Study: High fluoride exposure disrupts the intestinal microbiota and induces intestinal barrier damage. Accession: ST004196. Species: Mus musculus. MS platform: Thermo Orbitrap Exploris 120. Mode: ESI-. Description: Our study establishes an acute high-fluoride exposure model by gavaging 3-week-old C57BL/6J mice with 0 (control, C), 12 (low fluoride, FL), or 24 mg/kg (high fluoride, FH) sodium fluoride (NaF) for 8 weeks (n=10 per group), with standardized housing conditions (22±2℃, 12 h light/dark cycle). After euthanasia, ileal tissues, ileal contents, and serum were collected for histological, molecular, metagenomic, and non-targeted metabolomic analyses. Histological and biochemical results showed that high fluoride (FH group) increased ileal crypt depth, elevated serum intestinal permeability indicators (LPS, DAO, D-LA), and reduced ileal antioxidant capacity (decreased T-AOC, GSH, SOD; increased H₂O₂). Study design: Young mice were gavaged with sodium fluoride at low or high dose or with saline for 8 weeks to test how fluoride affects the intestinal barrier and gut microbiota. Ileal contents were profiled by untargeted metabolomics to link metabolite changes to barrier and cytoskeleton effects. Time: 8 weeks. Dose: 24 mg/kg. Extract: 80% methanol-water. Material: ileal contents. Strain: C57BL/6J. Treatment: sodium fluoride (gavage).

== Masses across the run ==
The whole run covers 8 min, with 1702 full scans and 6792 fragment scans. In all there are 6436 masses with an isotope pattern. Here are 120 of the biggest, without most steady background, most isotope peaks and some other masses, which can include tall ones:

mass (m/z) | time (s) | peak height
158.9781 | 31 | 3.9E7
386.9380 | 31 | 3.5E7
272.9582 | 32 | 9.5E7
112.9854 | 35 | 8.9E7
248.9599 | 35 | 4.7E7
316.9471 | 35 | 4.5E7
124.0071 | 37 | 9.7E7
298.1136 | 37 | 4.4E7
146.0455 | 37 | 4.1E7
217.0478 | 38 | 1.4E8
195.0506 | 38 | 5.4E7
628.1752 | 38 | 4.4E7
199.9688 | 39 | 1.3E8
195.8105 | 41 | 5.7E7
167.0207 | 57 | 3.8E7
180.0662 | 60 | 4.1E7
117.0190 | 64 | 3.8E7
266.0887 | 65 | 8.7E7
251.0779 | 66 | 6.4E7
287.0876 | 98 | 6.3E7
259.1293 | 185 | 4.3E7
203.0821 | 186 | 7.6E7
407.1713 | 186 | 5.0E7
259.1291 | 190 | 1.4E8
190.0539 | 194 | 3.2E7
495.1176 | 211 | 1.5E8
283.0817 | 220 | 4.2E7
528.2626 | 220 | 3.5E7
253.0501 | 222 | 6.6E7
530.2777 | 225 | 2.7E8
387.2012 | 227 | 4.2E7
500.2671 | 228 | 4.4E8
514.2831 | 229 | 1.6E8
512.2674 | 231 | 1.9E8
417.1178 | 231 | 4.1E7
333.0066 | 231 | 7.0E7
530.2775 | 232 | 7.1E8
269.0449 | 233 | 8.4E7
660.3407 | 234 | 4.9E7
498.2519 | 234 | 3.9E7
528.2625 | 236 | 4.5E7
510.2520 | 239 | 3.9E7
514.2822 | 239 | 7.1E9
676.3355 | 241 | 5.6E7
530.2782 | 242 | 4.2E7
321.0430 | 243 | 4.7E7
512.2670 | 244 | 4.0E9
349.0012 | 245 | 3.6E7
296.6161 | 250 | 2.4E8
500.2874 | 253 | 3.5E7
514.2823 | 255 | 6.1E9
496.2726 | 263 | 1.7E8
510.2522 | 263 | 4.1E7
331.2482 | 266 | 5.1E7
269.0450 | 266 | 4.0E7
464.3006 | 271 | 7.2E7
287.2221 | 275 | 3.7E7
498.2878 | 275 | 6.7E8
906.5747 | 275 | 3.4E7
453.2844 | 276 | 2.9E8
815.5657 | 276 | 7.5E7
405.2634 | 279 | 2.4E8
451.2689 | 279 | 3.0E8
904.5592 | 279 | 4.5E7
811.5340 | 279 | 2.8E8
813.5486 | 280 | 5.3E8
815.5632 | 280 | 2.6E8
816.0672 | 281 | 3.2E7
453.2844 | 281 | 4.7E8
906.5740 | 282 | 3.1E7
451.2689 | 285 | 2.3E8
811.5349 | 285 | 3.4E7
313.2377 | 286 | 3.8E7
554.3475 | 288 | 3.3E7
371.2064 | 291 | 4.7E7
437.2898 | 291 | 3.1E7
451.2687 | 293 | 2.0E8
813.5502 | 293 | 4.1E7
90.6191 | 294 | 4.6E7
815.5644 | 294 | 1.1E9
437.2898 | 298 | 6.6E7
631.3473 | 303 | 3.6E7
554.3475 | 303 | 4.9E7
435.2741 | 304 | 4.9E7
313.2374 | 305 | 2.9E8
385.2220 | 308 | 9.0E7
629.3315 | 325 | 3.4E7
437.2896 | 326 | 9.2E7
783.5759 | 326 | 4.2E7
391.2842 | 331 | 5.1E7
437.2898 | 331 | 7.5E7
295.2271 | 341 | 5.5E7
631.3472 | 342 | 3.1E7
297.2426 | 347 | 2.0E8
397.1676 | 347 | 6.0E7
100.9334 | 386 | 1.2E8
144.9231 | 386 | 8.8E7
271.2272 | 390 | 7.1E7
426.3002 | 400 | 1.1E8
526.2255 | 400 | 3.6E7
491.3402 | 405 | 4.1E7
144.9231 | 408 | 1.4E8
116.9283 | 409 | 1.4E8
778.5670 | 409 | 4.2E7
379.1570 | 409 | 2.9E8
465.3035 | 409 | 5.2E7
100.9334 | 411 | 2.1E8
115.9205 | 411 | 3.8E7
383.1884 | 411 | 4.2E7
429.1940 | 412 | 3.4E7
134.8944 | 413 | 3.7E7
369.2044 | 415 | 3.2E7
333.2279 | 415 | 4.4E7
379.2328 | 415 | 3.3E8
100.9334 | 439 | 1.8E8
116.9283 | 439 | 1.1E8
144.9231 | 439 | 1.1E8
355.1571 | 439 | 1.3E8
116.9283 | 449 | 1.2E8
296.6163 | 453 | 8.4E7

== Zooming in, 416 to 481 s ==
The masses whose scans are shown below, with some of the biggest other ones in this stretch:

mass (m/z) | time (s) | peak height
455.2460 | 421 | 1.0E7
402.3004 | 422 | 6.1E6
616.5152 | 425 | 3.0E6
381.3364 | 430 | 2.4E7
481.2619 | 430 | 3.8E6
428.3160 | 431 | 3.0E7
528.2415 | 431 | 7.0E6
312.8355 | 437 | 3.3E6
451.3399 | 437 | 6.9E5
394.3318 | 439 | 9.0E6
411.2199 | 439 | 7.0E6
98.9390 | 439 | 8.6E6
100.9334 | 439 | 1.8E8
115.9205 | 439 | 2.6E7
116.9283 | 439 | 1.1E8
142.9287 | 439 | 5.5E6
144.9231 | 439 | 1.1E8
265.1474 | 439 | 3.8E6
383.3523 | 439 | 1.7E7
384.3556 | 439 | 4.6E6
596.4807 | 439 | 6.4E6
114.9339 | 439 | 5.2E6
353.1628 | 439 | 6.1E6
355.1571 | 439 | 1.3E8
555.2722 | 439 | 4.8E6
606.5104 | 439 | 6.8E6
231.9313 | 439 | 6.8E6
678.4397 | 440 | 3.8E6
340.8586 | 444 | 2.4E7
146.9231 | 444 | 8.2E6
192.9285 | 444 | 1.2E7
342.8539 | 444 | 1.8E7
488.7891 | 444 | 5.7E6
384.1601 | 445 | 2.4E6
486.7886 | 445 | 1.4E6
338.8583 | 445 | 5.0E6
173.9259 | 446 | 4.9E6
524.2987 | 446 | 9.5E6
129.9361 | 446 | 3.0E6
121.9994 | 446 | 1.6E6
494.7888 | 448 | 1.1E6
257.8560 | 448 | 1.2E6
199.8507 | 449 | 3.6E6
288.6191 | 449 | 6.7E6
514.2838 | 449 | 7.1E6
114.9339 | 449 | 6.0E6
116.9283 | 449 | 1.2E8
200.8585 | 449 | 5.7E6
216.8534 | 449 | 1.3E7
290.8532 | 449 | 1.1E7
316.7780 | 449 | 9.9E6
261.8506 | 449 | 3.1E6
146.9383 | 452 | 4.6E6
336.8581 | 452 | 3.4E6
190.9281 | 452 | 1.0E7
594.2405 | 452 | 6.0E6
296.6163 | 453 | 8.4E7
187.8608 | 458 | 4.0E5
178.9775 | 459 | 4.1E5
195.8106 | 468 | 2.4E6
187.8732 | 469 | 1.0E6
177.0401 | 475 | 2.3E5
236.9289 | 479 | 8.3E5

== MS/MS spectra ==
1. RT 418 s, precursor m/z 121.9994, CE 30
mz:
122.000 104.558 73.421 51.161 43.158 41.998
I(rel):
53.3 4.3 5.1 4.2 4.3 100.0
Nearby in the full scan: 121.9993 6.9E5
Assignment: Tentative composition C4N3O2-. This scan alone may not settle the call.

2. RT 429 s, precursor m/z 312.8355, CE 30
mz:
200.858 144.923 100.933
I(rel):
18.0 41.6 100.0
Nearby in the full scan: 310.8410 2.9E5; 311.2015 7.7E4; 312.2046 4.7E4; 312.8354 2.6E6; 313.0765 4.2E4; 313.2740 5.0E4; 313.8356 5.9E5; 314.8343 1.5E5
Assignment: Likely inorganic or metal-containing ion. (p = 0.80)

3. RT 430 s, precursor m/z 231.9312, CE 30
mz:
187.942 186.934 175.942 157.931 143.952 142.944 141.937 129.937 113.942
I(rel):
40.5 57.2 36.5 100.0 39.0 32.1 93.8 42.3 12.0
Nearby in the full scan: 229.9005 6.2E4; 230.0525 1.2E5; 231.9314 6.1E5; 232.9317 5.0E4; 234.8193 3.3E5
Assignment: Likely inorganic or metal-containing ion. (p = 0.80)

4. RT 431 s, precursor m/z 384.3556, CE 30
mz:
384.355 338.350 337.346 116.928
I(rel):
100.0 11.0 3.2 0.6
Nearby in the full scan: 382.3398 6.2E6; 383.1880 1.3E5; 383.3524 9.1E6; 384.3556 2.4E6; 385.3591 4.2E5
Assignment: Composition C24H47O3-; not identified further. What was isolated is the M+1 isotope of that ion.

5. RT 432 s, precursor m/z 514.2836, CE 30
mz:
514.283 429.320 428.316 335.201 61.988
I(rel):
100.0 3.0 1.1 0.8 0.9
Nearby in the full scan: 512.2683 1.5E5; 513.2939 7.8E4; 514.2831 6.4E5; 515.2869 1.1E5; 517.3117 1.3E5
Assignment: Tentative composition C26H44NO7S-. This scan alone may not settle the call.

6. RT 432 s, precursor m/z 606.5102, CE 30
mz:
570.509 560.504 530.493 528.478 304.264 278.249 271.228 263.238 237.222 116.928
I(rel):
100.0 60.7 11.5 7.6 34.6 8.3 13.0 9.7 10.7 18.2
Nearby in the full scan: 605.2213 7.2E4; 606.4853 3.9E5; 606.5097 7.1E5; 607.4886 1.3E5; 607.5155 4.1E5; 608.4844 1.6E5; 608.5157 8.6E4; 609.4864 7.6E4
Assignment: Composition C37H68NO5-; not identified further. (p = 1.00). Likely class: Sphingolipids.
Peak formulas, by exact mass: 237.222: C16H29O- | 263.238: C18H31O- | 271.228: C16H31O3- | 278.249: C18H32NO- | 304.264: C20H34NO- | 528.478: C35H62NO2- (C2H6O3 lost) | 530.493: C35H64NO2- (C2H4O3 lost) | 560.504: C36H66NO3- (CH2O2 lost)

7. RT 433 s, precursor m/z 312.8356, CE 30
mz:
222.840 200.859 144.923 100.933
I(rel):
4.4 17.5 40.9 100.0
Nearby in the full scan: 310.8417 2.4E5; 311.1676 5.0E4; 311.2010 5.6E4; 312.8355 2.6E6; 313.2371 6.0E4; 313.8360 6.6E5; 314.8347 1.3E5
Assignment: Likely inorganic or metal-containing ion. (p = 0.80)

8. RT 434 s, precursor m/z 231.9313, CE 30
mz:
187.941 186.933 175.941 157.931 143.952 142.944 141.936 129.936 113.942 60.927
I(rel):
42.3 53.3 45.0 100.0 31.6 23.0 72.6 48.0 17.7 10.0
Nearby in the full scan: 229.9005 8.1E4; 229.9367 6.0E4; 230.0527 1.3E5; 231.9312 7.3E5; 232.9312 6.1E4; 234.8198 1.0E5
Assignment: Likely inorganic or metal-containing ion. (p = 0.80)

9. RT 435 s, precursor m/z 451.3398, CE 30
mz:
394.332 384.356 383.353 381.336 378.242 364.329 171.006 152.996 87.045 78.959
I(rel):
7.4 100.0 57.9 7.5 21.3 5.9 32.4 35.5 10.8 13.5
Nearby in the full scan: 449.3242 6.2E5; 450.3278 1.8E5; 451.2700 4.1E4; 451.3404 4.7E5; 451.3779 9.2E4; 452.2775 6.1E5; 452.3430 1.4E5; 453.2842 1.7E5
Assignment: Tentative composition C25H48NaO5-. This ion alone may not settle the call.

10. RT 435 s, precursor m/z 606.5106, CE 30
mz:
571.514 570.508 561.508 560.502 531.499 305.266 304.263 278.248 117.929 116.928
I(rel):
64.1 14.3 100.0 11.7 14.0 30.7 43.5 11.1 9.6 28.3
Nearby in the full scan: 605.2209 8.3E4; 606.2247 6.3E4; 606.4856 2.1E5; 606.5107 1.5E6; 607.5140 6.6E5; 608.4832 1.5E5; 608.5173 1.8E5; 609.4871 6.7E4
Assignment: Tentative composition C37H68NO5-.

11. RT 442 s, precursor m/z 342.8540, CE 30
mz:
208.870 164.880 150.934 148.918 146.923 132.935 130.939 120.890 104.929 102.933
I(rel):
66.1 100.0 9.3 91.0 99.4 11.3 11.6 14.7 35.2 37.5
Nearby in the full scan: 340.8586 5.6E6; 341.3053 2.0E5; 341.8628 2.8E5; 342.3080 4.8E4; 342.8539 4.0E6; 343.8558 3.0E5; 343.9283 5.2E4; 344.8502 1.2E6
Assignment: Likely inorganic or metal-containing ion. (p = 0.80)

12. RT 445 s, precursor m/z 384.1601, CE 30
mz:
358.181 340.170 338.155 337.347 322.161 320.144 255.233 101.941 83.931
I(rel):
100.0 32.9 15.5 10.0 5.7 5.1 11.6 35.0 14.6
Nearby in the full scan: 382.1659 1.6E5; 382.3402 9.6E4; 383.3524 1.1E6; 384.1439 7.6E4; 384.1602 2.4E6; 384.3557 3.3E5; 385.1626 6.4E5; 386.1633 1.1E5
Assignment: Mass differences fit CO2 to 340.170, CH2O2 to 338.155.

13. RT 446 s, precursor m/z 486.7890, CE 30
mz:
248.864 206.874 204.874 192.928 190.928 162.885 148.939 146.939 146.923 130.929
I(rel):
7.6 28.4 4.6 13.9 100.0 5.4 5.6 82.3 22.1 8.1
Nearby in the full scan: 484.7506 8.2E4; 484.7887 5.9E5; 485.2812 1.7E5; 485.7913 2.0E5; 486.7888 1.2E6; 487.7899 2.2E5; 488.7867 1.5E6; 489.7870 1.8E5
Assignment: Likely inorganic or metal-containing ion. (p = 0.80)

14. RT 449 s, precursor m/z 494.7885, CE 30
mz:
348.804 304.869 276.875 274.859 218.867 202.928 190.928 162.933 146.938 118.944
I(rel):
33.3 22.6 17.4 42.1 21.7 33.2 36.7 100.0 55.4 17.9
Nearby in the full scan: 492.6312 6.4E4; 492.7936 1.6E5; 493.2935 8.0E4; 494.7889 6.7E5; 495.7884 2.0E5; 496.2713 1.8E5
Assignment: Likely inorganic or metal-containing ion. (p = 0.80)

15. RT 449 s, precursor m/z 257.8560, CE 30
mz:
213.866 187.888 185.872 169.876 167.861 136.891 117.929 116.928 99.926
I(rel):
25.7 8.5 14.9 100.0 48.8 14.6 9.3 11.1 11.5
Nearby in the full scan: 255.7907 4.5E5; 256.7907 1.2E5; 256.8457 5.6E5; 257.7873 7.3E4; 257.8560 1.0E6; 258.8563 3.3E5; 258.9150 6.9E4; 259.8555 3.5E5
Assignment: Likely inorganic or metal-containing ion. (p = 0.80)

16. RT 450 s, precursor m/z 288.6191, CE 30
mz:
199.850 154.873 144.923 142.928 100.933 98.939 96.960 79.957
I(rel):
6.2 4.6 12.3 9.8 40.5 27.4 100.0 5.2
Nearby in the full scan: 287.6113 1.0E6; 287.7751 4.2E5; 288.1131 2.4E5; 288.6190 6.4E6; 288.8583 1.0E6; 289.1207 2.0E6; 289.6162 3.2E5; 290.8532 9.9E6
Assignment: Likely multiply charged ion. This ion alone may not settle the call. (p = 0.90)

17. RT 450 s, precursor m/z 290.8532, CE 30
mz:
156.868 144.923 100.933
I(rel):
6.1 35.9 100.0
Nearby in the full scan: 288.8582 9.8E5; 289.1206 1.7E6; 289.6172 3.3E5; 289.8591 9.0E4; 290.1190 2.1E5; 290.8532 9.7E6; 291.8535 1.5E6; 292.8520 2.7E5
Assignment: Likely inorganic or metal-containing ion. (p = 0.80)

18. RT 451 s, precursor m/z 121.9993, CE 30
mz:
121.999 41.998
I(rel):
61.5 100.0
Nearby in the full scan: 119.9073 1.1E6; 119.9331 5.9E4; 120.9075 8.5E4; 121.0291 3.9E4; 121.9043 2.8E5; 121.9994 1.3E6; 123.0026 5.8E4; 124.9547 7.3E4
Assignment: Tentative composition C4N3O2-.

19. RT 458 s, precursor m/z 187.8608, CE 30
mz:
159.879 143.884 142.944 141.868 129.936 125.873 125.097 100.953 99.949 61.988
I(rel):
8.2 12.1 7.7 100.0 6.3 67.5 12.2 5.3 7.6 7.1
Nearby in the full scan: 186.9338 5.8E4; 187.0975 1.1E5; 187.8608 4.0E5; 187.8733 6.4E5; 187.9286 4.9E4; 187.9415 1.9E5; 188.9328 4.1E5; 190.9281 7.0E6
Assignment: Likely inorganic or metal-containing ion. (p = 0.80) The spectrum may be mixed.

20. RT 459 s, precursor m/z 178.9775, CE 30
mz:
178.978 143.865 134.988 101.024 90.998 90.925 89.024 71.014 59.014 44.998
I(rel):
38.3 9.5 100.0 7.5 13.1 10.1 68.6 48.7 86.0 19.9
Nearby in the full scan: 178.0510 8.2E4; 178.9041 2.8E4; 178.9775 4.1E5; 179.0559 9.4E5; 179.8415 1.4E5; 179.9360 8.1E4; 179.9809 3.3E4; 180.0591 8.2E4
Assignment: Mass differences fit CO2 to 134.988. The spectrum may be mixed.

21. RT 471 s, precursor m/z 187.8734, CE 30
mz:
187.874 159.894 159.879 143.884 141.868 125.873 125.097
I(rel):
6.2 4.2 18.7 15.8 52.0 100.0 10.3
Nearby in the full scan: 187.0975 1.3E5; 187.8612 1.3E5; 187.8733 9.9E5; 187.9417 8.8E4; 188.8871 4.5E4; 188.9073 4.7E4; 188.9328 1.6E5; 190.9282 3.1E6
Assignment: Likely inorganic or metal-containing ion. (p = 0.80)

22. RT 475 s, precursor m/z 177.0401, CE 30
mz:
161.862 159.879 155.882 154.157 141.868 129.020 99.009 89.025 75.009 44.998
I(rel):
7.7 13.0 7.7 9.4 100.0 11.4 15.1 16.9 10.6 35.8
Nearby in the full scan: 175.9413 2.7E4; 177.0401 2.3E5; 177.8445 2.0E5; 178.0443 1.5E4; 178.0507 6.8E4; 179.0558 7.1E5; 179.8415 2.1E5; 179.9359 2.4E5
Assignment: Composition C6H9O6-; not identified further. This ion alone may not settle the call. Much of the strong signal is not assigned to this ion.

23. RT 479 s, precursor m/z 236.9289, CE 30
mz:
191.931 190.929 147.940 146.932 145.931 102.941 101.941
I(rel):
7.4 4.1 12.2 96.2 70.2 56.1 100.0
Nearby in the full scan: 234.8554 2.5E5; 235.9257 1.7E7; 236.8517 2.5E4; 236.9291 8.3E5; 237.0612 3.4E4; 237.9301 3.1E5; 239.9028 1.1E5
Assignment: Likely inorganic or metal-containing ion. (p = 0.80)

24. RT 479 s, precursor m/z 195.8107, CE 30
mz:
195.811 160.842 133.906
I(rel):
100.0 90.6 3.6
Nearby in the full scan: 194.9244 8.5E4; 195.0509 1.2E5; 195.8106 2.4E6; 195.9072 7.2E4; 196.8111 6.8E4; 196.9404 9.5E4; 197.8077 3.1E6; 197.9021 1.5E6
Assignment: Likely inorganic or metal-containing ion. (p = 0.65)

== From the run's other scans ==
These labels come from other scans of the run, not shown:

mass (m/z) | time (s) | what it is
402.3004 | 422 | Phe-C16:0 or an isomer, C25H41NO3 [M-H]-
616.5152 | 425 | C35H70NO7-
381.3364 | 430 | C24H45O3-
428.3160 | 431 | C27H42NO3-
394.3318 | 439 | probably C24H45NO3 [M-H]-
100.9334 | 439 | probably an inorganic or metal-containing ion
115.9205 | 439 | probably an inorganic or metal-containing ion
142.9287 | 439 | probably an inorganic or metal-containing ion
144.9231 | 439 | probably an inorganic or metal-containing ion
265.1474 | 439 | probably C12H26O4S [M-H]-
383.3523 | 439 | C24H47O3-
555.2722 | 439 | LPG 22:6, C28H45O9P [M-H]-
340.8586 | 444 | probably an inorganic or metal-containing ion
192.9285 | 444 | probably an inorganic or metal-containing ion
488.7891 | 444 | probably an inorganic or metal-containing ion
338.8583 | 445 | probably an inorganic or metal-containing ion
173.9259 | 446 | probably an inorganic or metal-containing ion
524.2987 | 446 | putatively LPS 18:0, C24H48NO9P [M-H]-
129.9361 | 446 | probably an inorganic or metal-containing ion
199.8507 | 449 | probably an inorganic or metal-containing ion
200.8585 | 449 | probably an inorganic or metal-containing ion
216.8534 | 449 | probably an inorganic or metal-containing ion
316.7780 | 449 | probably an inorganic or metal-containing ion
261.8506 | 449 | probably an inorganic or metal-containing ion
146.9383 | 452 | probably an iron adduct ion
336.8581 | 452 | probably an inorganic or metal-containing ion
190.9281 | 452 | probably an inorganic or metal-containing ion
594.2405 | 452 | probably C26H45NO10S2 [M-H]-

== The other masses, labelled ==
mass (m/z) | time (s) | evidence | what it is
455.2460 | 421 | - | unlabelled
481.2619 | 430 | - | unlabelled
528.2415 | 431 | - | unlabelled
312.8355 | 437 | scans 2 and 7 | probably an inorganic or metal-containing ion
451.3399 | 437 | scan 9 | tentatively C25H48NaO5-
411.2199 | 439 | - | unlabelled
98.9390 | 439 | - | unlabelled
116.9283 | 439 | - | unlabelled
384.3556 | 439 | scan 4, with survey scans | probably an isotope peak of 383.3523
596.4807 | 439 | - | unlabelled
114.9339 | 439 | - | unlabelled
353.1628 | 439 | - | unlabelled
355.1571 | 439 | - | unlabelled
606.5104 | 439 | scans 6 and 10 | C37H68NO5-
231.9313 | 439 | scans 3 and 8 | probably an inorganic or metal-containing ion
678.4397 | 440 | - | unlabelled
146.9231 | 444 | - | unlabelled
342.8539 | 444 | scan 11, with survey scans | probably an isotope peak of 340.8586
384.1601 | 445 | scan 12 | unlabelled
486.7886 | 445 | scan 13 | probably an inorganic or metal-containing ion
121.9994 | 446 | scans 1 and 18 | tentatively C4N3O2-
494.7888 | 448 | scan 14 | probably an inorganic or metal-containing ion
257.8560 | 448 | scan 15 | probably an inorganic or metal-containing ion
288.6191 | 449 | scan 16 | probably a multiply charged ion
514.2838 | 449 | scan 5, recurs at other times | tentatively C26H44NO7S- (perhaps background, or a peak's tail)
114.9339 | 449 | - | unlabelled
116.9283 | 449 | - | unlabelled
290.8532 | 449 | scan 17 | probably an inorganic or metal-containing ion
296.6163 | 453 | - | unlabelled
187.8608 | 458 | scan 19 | probably an inorganic or metal-containing ion
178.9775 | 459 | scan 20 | unlabelled
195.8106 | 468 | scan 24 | probably an inorganic or metal-containing ion
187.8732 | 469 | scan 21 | probably an inorganic or metal-containing ion
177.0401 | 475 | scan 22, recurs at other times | probably C6H9O6- (the spectrum may be mixed) (perhaps background, or a peak's tail)
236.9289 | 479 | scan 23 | probably an inorganic or metal-containing ion